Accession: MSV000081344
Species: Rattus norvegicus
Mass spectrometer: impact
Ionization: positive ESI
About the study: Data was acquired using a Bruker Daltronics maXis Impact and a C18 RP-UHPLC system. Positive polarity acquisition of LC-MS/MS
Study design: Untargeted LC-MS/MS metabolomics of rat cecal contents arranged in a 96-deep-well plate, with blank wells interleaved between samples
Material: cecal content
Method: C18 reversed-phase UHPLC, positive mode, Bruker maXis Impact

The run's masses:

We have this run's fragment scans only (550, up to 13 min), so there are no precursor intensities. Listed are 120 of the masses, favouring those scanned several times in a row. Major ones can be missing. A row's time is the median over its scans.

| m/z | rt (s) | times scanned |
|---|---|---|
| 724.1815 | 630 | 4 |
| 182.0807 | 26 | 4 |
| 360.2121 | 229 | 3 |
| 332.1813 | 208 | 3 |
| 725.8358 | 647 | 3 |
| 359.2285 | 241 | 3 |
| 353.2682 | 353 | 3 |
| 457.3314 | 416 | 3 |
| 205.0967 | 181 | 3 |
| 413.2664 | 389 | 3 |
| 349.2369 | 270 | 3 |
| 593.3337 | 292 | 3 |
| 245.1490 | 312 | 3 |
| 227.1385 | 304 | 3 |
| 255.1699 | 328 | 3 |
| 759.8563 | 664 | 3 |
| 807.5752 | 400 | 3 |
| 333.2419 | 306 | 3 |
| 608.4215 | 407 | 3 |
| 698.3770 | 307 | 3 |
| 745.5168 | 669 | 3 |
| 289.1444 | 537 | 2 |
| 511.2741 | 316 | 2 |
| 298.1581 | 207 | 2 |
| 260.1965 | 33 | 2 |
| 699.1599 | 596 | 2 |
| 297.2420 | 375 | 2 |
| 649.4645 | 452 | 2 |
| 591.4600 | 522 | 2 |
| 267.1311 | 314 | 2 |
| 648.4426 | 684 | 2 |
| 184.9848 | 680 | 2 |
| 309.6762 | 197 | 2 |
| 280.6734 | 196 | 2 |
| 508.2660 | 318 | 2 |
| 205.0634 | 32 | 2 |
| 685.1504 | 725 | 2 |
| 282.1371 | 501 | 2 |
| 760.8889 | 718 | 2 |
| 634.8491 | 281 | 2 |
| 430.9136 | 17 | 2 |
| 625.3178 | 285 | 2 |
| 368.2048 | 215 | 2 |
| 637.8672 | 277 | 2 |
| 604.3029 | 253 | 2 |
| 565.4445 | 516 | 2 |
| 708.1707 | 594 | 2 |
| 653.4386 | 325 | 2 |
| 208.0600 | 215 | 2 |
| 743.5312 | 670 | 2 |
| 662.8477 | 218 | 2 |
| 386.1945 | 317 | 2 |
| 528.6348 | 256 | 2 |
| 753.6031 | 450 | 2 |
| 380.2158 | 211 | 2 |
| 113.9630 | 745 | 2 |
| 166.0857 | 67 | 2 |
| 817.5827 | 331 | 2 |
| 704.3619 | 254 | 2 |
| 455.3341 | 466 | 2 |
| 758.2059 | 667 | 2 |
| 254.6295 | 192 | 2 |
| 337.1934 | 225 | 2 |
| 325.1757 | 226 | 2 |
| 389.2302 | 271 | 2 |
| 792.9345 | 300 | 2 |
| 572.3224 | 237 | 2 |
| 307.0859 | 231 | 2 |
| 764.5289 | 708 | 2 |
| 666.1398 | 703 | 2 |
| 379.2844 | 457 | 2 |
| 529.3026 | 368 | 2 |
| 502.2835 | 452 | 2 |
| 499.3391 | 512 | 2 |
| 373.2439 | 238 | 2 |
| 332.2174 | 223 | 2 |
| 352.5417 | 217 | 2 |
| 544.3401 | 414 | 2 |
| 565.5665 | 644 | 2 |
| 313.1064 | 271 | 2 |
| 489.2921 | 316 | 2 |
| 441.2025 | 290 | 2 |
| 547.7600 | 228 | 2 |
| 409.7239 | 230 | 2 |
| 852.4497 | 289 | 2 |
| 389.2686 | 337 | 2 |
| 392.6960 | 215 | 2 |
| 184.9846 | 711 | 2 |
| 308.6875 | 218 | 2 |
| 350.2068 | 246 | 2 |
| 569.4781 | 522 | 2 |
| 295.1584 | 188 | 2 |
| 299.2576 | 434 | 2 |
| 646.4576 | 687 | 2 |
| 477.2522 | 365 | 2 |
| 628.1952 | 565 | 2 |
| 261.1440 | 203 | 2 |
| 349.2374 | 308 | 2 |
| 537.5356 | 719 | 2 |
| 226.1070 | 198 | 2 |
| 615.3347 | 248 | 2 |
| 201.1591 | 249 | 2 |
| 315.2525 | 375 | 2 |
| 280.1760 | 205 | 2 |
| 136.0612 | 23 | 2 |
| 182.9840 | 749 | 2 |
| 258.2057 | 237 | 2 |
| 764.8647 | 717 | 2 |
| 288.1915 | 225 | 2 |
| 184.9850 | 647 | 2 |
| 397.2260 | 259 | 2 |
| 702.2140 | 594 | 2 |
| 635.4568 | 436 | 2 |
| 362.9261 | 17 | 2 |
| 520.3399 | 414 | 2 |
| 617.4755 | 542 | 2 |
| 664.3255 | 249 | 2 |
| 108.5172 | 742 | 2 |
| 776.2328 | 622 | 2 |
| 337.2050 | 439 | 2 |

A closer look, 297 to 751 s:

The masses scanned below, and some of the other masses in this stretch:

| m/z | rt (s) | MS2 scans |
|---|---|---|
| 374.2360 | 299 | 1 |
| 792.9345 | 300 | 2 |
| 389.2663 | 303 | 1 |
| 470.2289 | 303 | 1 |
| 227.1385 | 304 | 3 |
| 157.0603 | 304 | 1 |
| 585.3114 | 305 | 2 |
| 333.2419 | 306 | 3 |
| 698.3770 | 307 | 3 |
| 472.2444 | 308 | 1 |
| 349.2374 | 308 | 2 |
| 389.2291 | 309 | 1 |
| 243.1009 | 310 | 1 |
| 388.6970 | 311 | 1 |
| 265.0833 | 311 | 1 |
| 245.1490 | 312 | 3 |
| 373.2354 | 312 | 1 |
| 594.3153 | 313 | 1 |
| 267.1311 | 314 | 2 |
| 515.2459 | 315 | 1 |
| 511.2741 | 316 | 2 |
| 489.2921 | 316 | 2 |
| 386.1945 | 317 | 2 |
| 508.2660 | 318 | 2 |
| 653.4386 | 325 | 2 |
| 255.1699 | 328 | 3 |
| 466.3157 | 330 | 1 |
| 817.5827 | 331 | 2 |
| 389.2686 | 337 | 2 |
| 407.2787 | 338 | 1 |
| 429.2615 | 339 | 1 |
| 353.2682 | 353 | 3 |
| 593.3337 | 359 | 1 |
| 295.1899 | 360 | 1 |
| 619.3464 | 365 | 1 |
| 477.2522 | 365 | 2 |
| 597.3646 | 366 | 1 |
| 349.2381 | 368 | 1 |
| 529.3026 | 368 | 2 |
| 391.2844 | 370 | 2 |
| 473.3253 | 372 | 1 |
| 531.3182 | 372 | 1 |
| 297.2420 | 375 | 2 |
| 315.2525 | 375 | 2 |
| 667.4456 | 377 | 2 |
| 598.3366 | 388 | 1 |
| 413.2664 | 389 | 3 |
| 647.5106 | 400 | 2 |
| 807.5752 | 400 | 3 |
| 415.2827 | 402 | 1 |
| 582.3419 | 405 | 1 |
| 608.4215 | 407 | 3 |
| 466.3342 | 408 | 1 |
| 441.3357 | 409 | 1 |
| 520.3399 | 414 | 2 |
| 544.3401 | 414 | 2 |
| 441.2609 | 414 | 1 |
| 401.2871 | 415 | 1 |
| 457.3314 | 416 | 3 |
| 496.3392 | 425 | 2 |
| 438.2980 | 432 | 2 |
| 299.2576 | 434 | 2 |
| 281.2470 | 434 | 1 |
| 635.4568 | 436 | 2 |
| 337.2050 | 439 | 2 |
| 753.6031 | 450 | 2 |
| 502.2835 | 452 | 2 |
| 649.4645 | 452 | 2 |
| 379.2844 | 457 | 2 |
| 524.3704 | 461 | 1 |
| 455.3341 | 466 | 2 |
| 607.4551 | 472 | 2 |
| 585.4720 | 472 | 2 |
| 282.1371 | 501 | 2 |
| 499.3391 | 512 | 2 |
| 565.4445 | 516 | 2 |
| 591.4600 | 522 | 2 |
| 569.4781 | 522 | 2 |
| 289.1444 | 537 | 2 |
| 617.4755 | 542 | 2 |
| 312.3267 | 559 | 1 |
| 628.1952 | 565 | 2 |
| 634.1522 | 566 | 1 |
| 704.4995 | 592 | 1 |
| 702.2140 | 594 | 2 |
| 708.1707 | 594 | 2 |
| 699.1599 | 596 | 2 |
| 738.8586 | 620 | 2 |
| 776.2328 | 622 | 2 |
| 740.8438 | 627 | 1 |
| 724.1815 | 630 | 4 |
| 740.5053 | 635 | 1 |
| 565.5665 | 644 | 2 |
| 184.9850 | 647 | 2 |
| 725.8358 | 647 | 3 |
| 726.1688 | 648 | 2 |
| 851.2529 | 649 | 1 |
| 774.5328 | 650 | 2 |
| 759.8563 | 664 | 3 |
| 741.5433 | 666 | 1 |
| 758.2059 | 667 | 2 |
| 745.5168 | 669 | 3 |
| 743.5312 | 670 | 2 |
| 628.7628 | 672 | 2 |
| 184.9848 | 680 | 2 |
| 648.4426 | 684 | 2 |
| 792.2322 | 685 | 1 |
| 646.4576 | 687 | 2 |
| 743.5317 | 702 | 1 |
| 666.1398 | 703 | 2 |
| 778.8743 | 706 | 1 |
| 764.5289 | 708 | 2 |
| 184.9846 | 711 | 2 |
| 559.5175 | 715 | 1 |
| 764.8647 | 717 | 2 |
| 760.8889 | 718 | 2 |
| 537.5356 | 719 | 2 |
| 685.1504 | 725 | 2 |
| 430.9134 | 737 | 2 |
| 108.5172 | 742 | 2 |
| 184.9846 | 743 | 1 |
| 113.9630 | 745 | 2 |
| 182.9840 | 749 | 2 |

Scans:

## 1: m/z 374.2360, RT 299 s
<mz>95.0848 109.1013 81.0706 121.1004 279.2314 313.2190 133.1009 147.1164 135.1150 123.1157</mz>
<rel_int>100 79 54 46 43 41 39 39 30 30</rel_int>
Low-mass fragments fit 147.1164 C11H15+, 133.1009 C10H13+, 123.1157 C9H15+, 121.1004 C9H13+, 109.1013 C8H13+, 95.0848 C7H11+.

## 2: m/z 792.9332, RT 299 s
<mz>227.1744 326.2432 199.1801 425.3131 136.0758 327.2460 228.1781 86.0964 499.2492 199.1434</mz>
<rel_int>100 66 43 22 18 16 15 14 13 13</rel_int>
Low-mass fragments fit 136.0758 C8H10NO+, 86.0964 C5H12N+.

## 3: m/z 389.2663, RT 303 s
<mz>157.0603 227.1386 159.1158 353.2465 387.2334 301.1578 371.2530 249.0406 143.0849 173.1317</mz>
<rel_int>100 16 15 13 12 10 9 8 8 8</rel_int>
The ion is C24H37O4+. This scan alone may not settle the call. Some main peaks are unassigned, so the spectrum may be mixed.

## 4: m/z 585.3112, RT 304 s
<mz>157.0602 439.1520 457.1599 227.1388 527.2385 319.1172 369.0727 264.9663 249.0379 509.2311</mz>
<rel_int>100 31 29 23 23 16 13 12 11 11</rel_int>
Low-mass fragments fit 157.0602 C6H9N2O3+.

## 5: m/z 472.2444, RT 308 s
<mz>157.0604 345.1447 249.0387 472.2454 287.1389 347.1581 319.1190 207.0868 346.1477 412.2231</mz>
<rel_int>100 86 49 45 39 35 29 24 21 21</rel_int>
C25H34N3O6+; most likely C25H33N3O6 as [M+H]+. No structure assigned. This scan alone may not settle the call.
Peak assignments:
  157.0604 = C6H9N2O3+
  249.0387 = C12H9O6+
  287.1389 = C16H19N2O3+
  345.1447 = C18H21N2O5+
  347.1581 = C18H23N2O5+
  472.2454 = C25H34N3O6+ precursor

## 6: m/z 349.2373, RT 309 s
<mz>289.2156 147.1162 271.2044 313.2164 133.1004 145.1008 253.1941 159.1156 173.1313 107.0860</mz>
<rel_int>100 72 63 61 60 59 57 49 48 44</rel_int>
[M+H]+ of C21H32O4, probably CC(=O)C1(O)CCC2C3CCC4CC(O)CCC4(C)C3C(=O)CC21C.
Ranked candidates for C21H32O4 [M+H]+:
  CC(=O)C1(O)CCC2C3CCC4CC(O)CCC4(C)C3C(=O)CC21C 70%
  CC(=O)C1(O)CCC2C3CC(=O)C4CC(O)CCC4(C)C3CCC21C 5%
  CC12CCC(=O)CC1CCC1C2CCC2(C)C1CCC2(O)CC(=O)O 3%
  something else 22%
Peak assignments:
  107.0860 = C8H11+
  133.1004 = C10H13+
  145.1008 = C11H13+
  147.1162 = C11H15+
  159.1156 = C12H15+
  173.1313 = C13H17+
  253.1941 = C19H25+
  271.2044 = C19H27O+ loss of C2H6O3
  289.2156 = C19H29O2+ loss of C2H4O2
  313.2164 = C21H29O2+ loss of 2 H2O

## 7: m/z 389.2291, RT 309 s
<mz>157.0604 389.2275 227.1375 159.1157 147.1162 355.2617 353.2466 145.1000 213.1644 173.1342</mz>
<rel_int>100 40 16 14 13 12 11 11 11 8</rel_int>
Ion formula probably C21H34NaO5+. This scan alone may not settle the call. Some main peaks are unassigned, so the spectrum may be mixed.

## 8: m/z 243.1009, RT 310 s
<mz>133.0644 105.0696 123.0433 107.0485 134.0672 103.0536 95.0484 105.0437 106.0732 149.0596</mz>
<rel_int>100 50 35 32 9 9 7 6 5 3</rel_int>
Equol, C15H14O3, [M+H]+, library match (level 2). SMILES c1cc(O)ccc1C1COc2cc(O)ccc2C1 Isomers are not excluded. Compound class: Phenylpropanoids and polyketides / Isoflavonoids.
Peak assignments:
  95.0484 = C6H7O+ (*c1ccc(O)cc1)
  103.0536 = C8H7+
  105.0696 = C8H9+
  107.0485 = C7H7O+ hydroxybenzyl
  123.0433 = C7H7O2+
  133.0644 = C9H9O+
  149.0596 = C9H9O2+ (*C1COc2cc(O)ccc2C1)

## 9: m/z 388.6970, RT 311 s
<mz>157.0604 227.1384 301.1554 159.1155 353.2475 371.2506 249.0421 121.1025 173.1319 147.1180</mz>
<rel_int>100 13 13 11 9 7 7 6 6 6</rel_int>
Low-mass fragments fit 173.1319 C13H17+, 159.1155 C12H15+, 157.0604 C6H9N2O3+.

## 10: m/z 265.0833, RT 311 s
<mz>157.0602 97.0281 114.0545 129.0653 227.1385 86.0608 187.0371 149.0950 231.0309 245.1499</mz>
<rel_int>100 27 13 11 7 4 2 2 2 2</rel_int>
Elutes with scan 8, and the two masses fit one molecule, C15H14O3, as [M+H]+ there and [M+Na]+ here. That would make the ion C15H14NaO3+.

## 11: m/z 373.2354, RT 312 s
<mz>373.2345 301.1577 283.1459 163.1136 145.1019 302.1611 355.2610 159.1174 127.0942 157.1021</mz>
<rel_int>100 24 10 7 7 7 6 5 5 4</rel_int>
C21H34NaO4+; most likely C21H34O4 as [M+Na]+. No structure assigned.

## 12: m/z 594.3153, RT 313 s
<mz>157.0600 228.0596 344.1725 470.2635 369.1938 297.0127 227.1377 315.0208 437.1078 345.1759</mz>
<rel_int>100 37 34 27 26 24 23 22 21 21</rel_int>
Low-mass fragments fit 157.0600 C6H9N2O3+.

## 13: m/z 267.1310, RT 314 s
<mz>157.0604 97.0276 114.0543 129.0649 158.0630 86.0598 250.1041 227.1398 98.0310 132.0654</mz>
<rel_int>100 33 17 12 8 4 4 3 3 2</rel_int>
[M+Na]+ of C11H20N2O4; best candidate, uncertain: 2-(carbamoylcarbamoyl)-2-ethyl-3-methylhexanoic acid, CCCC(C)C(CC)(C(=O)O)C(=O)NC(N)=O. Likely class: Carboxylic acids and derivatives. Another ion of the same compound would help confirm this.
Peak assignments:
  86.0598 = C4H8NO+
  97.0276 = C5H5O2+
  114.0543 = C5H8NO2+
  129.0649 = C5H9N2O2+
  157.0604 = C6H9N2O3+

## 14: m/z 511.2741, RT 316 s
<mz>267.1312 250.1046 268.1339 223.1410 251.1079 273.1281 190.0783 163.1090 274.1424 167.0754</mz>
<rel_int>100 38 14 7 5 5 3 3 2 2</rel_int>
Elutes with scan 13, and together they fit one molecule, C11H20N2O4, as [M+Na]+ there and [2M+Na]+ here. That would make the ion C22H40N4NaO8+.
Peak assignments:
  223.1410 = C10H20N2NaO2+
  250.1046 = C11H17NNaO4+
  267.1312 = C11H20N2NaO4+
  273.1281 = C8H21N2O8+

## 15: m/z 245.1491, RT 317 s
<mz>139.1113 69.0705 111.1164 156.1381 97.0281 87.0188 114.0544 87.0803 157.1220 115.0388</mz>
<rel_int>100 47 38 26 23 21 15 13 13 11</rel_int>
Appears at about the same time as scan 13, and together they fit one molecule, C11H20N2O4, as [M+Na]+ there and [M+H]+ here. [M+H]+ of C11H20N2O4; best candidate, uncertain: 2-(carbamoylcarbamoyl)-2-ethyl-3-methylhexanoic acid, CCCC(C)C(CC)(C(=O)O)C(=O)NC(N)=O. Likely class: Carboxylic acids and derivatives.
Ranked candidates for C11H20N2O4 [M+H]+:
  2-(carbamoylcarbamoyl)-2-ethyl-3-methylhexanoic acid, CCCC(C)C(CC)(C(=O)O)C(=O)NC(N)=O 63%
  something else 37%
Peak assignments:
  69.0705 = C5H9+
  87.0188 = C2H3N2O2+
  87.0803 = C5H11O+
  97.0281 = C5H5O2+
  111.1164 = C8H15+
  114.0544 = C5H8NO2+
  115.0388 = C5H7O3+
  139.1113 = C9H15O+
  156.1381 = C9H18NO+ loss of C2H3NO3
  157.1220 = C9H17O2+ loss of C2H4N2O2

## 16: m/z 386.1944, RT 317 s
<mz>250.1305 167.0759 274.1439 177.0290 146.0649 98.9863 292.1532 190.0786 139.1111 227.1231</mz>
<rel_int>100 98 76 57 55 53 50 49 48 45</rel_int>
Not annotated.

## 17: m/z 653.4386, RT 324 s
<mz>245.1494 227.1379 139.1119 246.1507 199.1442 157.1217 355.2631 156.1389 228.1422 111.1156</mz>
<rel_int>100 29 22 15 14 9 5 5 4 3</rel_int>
Low-mass fragments fit 157.1217 C9H17O2+, 139.1119 C9H15O+.

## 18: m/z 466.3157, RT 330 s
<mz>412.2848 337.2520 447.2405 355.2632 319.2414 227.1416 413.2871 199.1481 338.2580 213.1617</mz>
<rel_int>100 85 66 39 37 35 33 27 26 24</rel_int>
[M+H]+ of C26H43NO6, probably glycocholic acid, CC(CCC(=O)NCC(=O)O)C1CCC2C3C(O)CC4CC(O)CCC4(C)C3CC(O)C12C. Likely class: Steroids and steroid derivatives.
Ranked candidates for C26H43NO6 [M+H]+:
  glycocholic acid, CC(CCC(=O)NCC(=O)O)C1CCC2C3C(O)CC4CC(O)CCC4(C)C3CC(O)C12C 85%
  something else 15%
Peak assignments:
  199.1481 = C15H19+
  227.1416 = C16H19O+
  319.2414 = C24H31+
  337.2520 = C24H33O+
  355.2632 = C24H35O2+
  412.2848 = C26H38NO3+ loss of 3 H2O

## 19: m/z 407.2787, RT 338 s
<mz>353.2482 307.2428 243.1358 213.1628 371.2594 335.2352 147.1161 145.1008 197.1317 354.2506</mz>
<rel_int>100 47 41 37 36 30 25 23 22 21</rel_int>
The ion is C24H39O5+. This scan alone may not settle the call.

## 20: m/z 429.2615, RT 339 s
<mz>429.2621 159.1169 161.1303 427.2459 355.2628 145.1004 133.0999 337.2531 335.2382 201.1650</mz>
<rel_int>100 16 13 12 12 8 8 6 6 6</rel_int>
Ion formula probably C24H38NaO5+. This scan alone may not settle the call.
Peak assignments:
  133.0999 = C10H13+
  145.1004 = C11H13+
  159.1169 = C12H15+
  337.2531 = C24H33O+
  355.2628 = C24H35O2+
  429.2621 = C24H38NaO5+ precursor

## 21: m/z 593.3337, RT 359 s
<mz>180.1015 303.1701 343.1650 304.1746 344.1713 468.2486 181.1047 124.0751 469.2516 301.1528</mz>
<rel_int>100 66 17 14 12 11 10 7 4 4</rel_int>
[M+H]+ of C33H44N4O6; best candidate, uncertain: Urobilinogen, CCC1=C(C)C(Cc2[nH]c(Cc3[nH]c(CC4NC(=O)C(C)=C4CC)c(C)c3CCC(=O)O)c(CCC(=O)O)c2C)NC1=O. Likely class: Tetrapyrroles and derivatives.
Ranked candidates for C33H44N4O6 [M+H]+:
  Urobilinogen, CCC1=C(C)C(Cc2[nH]c(Cc3[nH]c(CC4NC(=O)C(C)=C4CC)c(C)c3CCC(=O)O)c(CCC(=O)O)c2C)NC1=O 65%
  CCC1=C(C)C(Cc2[nH]c(Cc3[nH]c(CC4NC(=O)C(CC)=C4C)c(C)c3CCC(=O)O)c(CCC(=O)O)c2C)NC1=O 6%
  something else 29%
Peak assignments:
  124.0751 = C7H10NO+
  180.1015 = C10H14NO2+
  303.1701 = C17H23N2O3+
  343.1650 = C19H23N2O4+
  344.1713 = C19H24N2O4+•
  468.2486 = C26H34N3O5+

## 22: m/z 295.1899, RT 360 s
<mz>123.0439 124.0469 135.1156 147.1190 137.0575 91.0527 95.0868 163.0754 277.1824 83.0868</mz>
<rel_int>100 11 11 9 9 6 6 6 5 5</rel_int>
Ranked ion formulas (unconfirmed): C17H27O4+ 0.76. If right, neutral C17H26O4, [M+H]+. Assuming C17H27O4+: assigned ions: 163.0754 C10H11O2+, 135.1156 C10H15+, 123.0439 C7H7O2+.

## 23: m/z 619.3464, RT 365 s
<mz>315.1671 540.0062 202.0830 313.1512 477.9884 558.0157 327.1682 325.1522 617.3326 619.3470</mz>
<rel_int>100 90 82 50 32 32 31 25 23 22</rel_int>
[M+Na]+ of C33H48N4O6; best candidate, uncertain: Stercobilinogen, CCC1C(=O)NC(Cc2[nH]c(Cc3[nH]c(CC4NC(=O)C(C)C4CC)c(C)c3CCC(=O)O)c(CCC(=O)O)c2C)C1C.
Ranked candidates for C33H48N4O6 [M+Na]+:
  Stercobilinogen, CCC1C(=O)NC(Cc2[nH]c(Cc3[nH]c(CC4NC(=O)C(C)C4CC)c(C)c3CCC(=O)O)c(CCC(=O)O)c2C)C1C 70%
  something else 30%
Peak assignments:
  202.0830 = C10H13NNaO2+
  313.1512 = C16H22N2NaO3+
  315.1671 = C16H24N2NaO3+
  619.3470 = C33H48N4NaO6+ precursor

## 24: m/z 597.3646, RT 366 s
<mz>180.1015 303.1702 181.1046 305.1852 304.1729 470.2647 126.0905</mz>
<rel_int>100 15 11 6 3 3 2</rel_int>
Elutes with scan 23, and together they fit one molecule, C33H48N4O6, as [M+Na]+ there and [M+H]+ here. [M+H]+ of C33H48N4O6, probably Stercobilinogen, CCC1C(=O)NC(Cc2[nH]c(Cc3[nH]c(CC4NC(=O)C(C)C4CC)c(C)c3CCC(=O)O)c(CCC(=O)O)c2C)C1C. Likely class: Tetrapyrroles and derivatives.
Ranked candidates for C33H48N4O6 [M+H]+:
  Stercobilinogen, CCC1C(=O)NC(Cc2[nH]c(Cc3[nH]c(CC4NC(=O)C(C)C4CC)c(C)c3CCC(=O)O)c(CCC(=O)O)c2C)C1C 70%
  something else 30%
Peak assignments:
  180.1015 = C10H14NO2+
  303.1702 = C17H23N2O3+
  305.1852 = C17H25N2O3+

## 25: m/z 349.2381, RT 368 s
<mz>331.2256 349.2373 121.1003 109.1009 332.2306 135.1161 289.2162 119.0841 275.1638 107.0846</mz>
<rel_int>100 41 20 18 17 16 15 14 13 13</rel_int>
The ion is C21H33O4+. This scan alone may not settle the call.
Ranked candidates for C21H32O4 [M+H]+:
  CC(=O)C1(O)CCC2C3CCC4CC(O)CCC4(C)C3C(=O)CC21C 38%
  something else 62%
Peak assignments:
  107.0846 = C8H11+
  109.1009 = C8H13+
  119.0841 = C9H11+
  121.1003 = C9H13+
  135.1161 = C10H15+
  275.1638 = C17H23O3+ loss of C4H10O
  289.2162 = C19H29O2+ loss of C2H4O2
  331.2256 = C21H31O3+ loss of H2O
  349.2373 = C21H33O4+ precursor

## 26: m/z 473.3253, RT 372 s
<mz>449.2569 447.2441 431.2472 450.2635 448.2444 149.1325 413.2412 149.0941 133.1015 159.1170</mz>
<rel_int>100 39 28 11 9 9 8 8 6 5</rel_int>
The ion is C29H45O5+. This scan alone may not settle the call. Some main peaks are unassigned, so the spectrum may be mixed.

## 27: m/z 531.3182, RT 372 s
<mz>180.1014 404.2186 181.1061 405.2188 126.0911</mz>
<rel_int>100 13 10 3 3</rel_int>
Ranked ion formulas (unconfirmed): C26H48N2O7P+ 0.08.

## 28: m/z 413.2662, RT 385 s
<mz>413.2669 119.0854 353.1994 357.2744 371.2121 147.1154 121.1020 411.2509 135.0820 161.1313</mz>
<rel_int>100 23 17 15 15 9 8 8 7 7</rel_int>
C24H38NaO4+; most likely C24H38O4 as [M+Na]+. No structure assigned.

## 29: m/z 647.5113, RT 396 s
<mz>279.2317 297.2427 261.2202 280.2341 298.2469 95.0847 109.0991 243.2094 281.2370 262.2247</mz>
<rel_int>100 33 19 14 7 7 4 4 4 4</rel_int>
Ion formula probably C36H71O9+.
Peak assignments:
  95.0847 = C7H11+
  243.2094 = C18H27+
  261.2202 = C18H29O+
  279.2317 = C18H31O2+
  297.2427 = C18H33O3+

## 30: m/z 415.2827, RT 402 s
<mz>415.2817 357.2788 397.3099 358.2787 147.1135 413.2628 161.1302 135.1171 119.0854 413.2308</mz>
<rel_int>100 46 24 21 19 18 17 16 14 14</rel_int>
C24H40NaO4+; most likely C24H40O4 as [M+Na]+. No structure assigned. Likely class: Steroids and steroid derivatives.
Ranked candidates for C24H40O4 [M+Na]+:
  Deoxycholic acid, CC(CCC(=O)O)C1CCC2C3CCC4CC(O)CCC4(C)C3CC(O)C12C 19%
  CC(CCC(=O)O)C1CCC2C1C(C)CC1C2C(O)CC2CC(O)CCC21C 6%
  CC(CCC(=O)O)C1CCC2C3CCC4CC(O)CCC4(C)C3C(O)CC12C 6%
  11beta,12beta-Dihydroxy-5beta-cholan-24-oic Acid, CC(CCC(=O)O)C1CCC2C3CCC4CCCCC4(C)C3C(O)C(O)C12C 5%
  Avideoxycholic acid, CC(CCC(=O)O)C1C(O)CC2C3CCC4CC(O)CCC4(C)C3CCC21C 5%
  something else 59%
Peak assignments:
  119.0854 = C9H11+
  135.1171 = C10H15+
  357.2788 = C24H37O2+
  415.2817 = C24H40NaO4+ precursor

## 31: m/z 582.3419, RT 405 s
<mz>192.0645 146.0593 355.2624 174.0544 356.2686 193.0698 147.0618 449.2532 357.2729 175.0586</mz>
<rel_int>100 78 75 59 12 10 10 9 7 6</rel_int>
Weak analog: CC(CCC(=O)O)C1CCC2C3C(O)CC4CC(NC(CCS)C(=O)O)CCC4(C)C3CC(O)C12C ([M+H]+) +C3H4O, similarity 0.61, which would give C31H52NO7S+.

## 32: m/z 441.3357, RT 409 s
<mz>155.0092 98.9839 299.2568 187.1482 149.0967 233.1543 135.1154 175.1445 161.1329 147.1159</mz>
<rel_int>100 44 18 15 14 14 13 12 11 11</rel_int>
The ion is C29H45O3+. Another ion of the same compound would help confirm this. Some main peaks are unassigned, so the spectrum may be mixed.

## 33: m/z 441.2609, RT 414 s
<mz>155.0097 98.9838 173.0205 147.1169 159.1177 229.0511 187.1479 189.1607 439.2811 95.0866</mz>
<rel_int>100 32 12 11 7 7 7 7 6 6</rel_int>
A weak lead: LPG O-14:1, C20H41O8P, [M+H]+.
Peak assignments:
  98.9838 = H4O4P+
  147.1169 = C11H15+
  155.0097 = C3H8O5P+
  173.0205 = C3H10O6P+
  187.1479 = C14H19+

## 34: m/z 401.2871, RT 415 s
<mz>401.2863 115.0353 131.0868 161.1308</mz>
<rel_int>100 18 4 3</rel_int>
C20H42NaO6+; most likely C20H42O6 as [M+Na]+. No structure assigned. This scan alone may not settle the call.
Peak assignments:
  115.0353 = C3H8NaO3+
  401.2863 = C20H42NaO6+ precursor

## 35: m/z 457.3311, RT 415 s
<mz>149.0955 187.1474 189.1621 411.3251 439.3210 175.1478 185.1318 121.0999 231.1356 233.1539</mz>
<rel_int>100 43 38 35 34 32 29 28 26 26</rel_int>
C29H45O4+; most likely C29H44O4 as [M+H]+. No structure assigned.
Ranked candidates for C29H44O4 [M+H]+:
  30-Norhederagenin, C=C1CCC2(C(=O)O)CCC3(C)C(=CCC4C5(C)CCC(O)C(C)(CO)C5CCC43C)C2C1 11%
  CC(C)=CCCC1=C2C(CC3(C)C2CC(O)C2C4(C)CCC(O)C(C)C4CCC23C)OC1=O 4%
  something else 85%
Peak assignments:
  121.0999 = C9H13+
  149.0955 = C10H13O+
  175.1478 = C13H19+
  185.1318 = C14H17+
  187.1474 = C14H19+
  233.1539 = C15H21O2+
  411.3251 = C28H43O2+ loss of CH2O2
  439.3210 = C29H43O3+ loss of H2O

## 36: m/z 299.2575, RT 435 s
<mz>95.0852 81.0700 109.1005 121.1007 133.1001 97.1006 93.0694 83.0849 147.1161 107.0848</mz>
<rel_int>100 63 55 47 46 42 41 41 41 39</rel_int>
A weak lead: FA 18:1;O, C18H34O3, [M+H]+.
Peak assignments:
  81.0700 = C6H9+
  83.0849 = C6H11+
  93.0694 = C7H9+
  95.0852 = C7H11+
  97.1006 = C7H13+
  107.0848 = C8H11+
  109.1005 = C8H13+
  121.1007 = C9H13+
  133.1001 = C10H13+
  147.1161 = C11H15+

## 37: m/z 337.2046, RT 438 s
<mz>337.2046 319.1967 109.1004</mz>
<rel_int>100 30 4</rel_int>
Ion formula probably C19H30ClN2O+. This scan alone may not settle the call.

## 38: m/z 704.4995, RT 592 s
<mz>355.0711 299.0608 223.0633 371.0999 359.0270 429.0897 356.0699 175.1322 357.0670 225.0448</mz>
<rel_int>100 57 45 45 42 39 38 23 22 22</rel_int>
Likely siloxane background ion.

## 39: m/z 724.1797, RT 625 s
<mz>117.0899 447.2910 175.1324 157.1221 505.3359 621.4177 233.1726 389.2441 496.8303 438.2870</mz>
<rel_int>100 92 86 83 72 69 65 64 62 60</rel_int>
Low-mass fragments fit 157.1221 C9H17O2+.

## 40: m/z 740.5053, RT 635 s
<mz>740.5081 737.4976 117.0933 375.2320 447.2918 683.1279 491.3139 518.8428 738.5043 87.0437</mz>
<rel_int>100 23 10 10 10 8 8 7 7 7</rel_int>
Low-mass fragments fit 87.0437 C4H7O2+.

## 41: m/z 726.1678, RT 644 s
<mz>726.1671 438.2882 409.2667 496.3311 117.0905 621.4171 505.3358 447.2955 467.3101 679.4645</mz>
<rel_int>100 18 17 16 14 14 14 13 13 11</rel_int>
Low-mass fragments fit 117.0905 C6H13O2+.

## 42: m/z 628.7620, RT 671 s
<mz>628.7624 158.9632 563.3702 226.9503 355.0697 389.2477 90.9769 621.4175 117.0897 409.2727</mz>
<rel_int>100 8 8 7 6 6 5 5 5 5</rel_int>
Likely inorganic or metal-containing ion. This scan alone may not settle the call.

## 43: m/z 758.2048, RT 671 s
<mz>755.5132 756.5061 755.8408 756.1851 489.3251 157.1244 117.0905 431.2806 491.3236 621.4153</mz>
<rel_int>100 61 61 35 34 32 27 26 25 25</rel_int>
Low-mass fragments fit 117.0905 C6H13O2+.

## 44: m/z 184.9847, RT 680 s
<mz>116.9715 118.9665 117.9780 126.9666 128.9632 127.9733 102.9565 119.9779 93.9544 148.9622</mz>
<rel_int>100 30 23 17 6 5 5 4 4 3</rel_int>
Likely inorganic or metal-containing ion.

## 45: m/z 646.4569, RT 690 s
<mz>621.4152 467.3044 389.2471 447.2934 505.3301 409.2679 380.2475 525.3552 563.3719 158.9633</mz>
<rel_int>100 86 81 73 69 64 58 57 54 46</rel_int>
No annotation.

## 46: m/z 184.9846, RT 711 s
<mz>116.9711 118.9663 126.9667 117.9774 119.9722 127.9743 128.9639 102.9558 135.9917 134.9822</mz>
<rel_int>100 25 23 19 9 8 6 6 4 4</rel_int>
Likely inorganic or metal-containing ion.

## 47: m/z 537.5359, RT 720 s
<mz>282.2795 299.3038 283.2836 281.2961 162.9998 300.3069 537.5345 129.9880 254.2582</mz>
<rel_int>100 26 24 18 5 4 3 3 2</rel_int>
Tentatively N-[2-(hexadecanoylamino)ethyl]hexadecanamide, CCCCCCCCCCCCCCCC(=O)NCCNC(=O)CCCCCCCCCCCCCCC or a related isomer (C34H68N2O2, [M+H]+).
Peak assignments:
  282.2795 = C18H36NO+
  299.3038 = C18H39N2O+
  537.5345 = C34H69N2O2+ precursor

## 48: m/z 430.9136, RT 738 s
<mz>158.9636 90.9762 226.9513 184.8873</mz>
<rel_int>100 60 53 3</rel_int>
Likely salt cluster ion.

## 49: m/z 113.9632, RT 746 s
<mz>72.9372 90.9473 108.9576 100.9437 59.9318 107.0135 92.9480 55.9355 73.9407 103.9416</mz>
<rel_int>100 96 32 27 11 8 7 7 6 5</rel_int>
Likely inorganic or metal-containing ion.

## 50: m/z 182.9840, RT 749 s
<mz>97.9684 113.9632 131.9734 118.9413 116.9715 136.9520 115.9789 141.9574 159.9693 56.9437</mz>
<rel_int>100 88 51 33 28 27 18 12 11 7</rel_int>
Likely inorganic or metal-containing ion.

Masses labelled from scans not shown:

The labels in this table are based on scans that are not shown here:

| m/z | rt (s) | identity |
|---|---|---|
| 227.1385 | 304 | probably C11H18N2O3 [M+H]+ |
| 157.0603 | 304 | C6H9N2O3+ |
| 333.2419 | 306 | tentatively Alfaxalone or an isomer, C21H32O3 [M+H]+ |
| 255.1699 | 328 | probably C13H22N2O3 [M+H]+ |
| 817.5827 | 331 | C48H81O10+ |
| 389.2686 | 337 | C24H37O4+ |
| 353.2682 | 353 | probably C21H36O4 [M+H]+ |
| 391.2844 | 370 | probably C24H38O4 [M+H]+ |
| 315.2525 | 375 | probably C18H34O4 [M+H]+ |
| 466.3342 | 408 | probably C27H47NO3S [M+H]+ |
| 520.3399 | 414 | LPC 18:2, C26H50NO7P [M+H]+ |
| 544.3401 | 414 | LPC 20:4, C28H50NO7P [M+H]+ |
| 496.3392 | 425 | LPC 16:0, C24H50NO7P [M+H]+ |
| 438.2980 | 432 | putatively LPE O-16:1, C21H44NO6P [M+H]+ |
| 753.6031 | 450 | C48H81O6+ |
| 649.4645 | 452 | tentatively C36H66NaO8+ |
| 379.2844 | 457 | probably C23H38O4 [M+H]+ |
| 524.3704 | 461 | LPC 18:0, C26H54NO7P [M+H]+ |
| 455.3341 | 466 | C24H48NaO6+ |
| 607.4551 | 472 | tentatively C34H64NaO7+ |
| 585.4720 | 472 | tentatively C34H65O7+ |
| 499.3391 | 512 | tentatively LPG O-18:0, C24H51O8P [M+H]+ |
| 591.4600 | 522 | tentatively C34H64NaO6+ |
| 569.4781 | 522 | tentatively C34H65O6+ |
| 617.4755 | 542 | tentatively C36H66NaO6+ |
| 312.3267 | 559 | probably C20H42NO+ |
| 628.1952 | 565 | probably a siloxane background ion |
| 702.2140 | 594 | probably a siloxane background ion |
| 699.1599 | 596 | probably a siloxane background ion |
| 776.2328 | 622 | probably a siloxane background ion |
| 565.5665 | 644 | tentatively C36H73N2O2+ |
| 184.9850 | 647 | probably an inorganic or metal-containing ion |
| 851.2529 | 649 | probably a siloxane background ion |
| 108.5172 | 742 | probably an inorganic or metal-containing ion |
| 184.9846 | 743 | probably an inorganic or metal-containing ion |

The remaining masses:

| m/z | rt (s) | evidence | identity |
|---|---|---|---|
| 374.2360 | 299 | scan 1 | unassigned |
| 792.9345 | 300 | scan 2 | unassigned |
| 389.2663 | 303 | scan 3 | probably C24H37O4+ (the spectrum may be mixed) |
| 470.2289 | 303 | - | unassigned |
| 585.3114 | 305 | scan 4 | unassigned |
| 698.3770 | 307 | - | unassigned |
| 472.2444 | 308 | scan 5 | probably C25H33N3O6 [M+H]+ |
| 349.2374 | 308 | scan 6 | likely CC(=O)C1(O)CCC2C3CCC4CC(O)CCC4(C)C3C(=O)CC21C, C21H32O4 [M+H]+ |
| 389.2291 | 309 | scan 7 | tentatively C21H34NaO5+ (the spectrum may be mixed) |
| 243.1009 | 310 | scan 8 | putatively Equol, C15H14O3 [M+H]+ |
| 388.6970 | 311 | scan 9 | unassigned |
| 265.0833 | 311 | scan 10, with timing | probably [M+Na]+ of the molecule that gives 243.1009 (putatively Equol) |
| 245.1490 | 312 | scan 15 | tentatively 2-(carbamoylcarbamoyl)-2-ethyl-3-methylhexanoic acid, C11H20N2O4 [M+H]+ |
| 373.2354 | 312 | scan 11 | probably C21H34O4 [M+Na]+ |
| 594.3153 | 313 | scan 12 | unassigned |
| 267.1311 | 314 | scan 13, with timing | probably [M+Na]+ of the molecule that gives 245.1490 (C11H20N2O4) |
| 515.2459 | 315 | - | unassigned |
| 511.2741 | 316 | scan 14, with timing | probably [2M+Na]+ of the molecule that gives 245.1490 (C11H20N2O4) |
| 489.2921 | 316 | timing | probably [2M+H]+ of the molecule that gives 245.1490 (C11H20N2O4) |
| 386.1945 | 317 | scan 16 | unassigned |
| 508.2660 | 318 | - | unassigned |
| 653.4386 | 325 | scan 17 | unassigned |
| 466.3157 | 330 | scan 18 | likely glycocholic acid, C26H43NO6 [M+H]+ |
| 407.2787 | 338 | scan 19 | probably C24H39O5+ |
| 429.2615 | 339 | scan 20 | tentatively C24H38NaO5+ |
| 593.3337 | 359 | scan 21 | tentatively Urobilinogen, C33H44N4O6 [M+H]+ |
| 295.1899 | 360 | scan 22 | unassigned |
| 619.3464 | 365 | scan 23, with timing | probably [M+Na]+ of the molecule that gives 597.3646 (likely Stercobilinogen) |
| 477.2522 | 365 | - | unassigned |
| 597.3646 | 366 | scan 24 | likely Stercobilinogen, C33H48N4O6 [M+H]+ |
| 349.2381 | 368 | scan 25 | probably C21H33O4+ |
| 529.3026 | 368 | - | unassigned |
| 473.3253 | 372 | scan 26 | probably C29H45O5+ (the spectrum may be mixed) |
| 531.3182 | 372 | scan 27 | unassigned |
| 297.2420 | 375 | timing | probably [M+H-H2O]+ of the molecule that gives 315.2525 (C18H34O4) |
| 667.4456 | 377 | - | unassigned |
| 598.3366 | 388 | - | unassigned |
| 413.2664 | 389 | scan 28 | probably C24H38O4 [M+Na]+ |
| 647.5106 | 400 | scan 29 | tentatively C36H71O9+ |
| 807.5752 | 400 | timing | probably [2M+Na]+ of the molecule that gives 415.2827 (C24H40O4) |
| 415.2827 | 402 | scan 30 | probably C24H40O4 [M+Na]+ |
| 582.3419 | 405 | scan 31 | unassigned |
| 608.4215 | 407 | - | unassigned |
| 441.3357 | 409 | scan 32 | probably C29H45O3+ (the spectrum may be mixed) |
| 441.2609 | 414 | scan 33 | tentatively LPG O-14:1, C20H41O8P [M+H]+ |
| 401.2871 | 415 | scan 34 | probably C20H42O6 [M+Na]+ |
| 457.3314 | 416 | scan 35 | probably C29H44O4 [M+H]+ |
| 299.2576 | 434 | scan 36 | tentatively FA 18:1;O, C18H34O3 [M+H]+ |
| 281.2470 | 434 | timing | probably [M+H-H2O]+ of the molecule that gives 299.2576 (tentatively FA 18:1;O) |
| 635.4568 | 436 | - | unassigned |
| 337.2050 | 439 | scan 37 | tentatively C19H30ClN2O+ |
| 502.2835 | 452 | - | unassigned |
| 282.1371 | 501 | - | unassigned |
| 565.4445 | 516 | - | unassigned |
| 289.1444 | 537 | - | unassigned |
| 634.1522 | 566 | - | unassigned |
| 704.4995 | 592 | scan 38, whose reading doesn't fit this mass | unassigned |
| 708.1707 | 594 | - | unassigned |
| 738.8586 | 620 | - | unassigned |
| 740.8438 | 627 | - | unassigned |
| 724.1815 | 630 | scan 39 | unassigned |
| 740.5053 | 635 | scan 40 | unassigned |
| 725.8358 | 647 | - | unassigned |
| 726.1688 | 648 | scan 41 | unassigned |
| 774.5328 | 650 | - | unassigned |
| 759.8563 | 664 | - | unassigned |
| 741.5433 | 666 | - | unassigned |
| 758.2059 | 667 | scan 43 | unassigned |
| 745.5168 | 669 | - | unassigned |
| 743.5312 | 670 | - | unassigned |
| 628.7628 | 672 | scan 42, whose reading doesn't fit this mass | unassigned |
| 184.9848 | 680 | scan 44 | probably an inorganic or metal-containing ion |
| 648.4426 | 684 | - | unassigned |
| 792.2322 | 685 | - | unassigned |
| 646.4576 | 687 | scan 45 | unassigned |
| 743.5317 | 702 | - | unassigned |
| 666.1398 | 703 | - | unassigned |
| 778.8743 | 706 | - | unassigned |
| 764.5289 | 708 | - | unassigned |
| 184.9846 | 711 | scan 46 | probably an inorganic or metal-containing ion |
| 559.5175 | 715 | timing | probably [M+Na]+ of the molecule that gives 537.5356 (tentatively N-[2-(hexadecanoylamino)ethyl]hexadecanamide or an isomer), usually a lab contaminant |
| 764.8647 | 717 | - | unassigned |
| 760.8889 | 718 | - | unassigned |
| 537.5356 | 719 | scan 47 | tentatively N-[2-(hexadecanoylamino)ethyl]hexadecanamide or an isomer, C34H68N2O2 [M+H]+, usually a lab contaminant |
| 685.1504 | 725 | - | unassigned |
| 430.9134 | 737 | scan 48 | probably a salt cluster ion |
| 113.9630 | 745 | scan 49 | probably an inorganic or metal-containing ion |
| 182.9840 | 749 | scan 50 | probably an inorganic or metal-containing ion |

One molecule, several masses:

- At 310 s, 2 masses probably come from one molecule, putatively Equol (C15H14O3): 243.1009 [M+H]+ and 265.0833 [M+Na]+.
- At 312 s, 4 masses probably come from one molecule, tentatively 2-(carbamoylcarbamoyl)-2-ethyl-3-methylhexanoic acid (C11H20N2O4): 245.1490 [M+H]+, 267.1311 [M+Na]+, 489.2921 [2M+H]+ and 511.2741 [2M+Na]+.
- At 366 s, 2 masses probably come from one molecule, likely Stercobilinogen (C33H48N4O6): 597.3646 [M+H]+ and 619.3464 [M+Na]+.
- At 375 s, 2 masses probably come from one molecule, C18H34O4: 315.2525 [M+H]+ and 297.2420 [M+H-H2O]+.
- At 402 s, 2 masses probably come from one molecule, C24H40O4: 415.2827 [M+Na]+ and 807.5752 [2M+Na]+.
- At 434 s, 2 masses probably come from one molecule, tentatively FA 18:1;O (C18H34O3): 299.2576 [M+H]+ and 281.2470 [M+H-H2O]+.
- At 719 s, 2 masses probably come from one molecule, tentatively N-[2-(hexadecanoylamino)ethyl]hexadecanamide or an isomer (C34H68N2O2), usually a lab contaminant: 537.5356 [M+H]+ and 559.5175 [M+Na]+.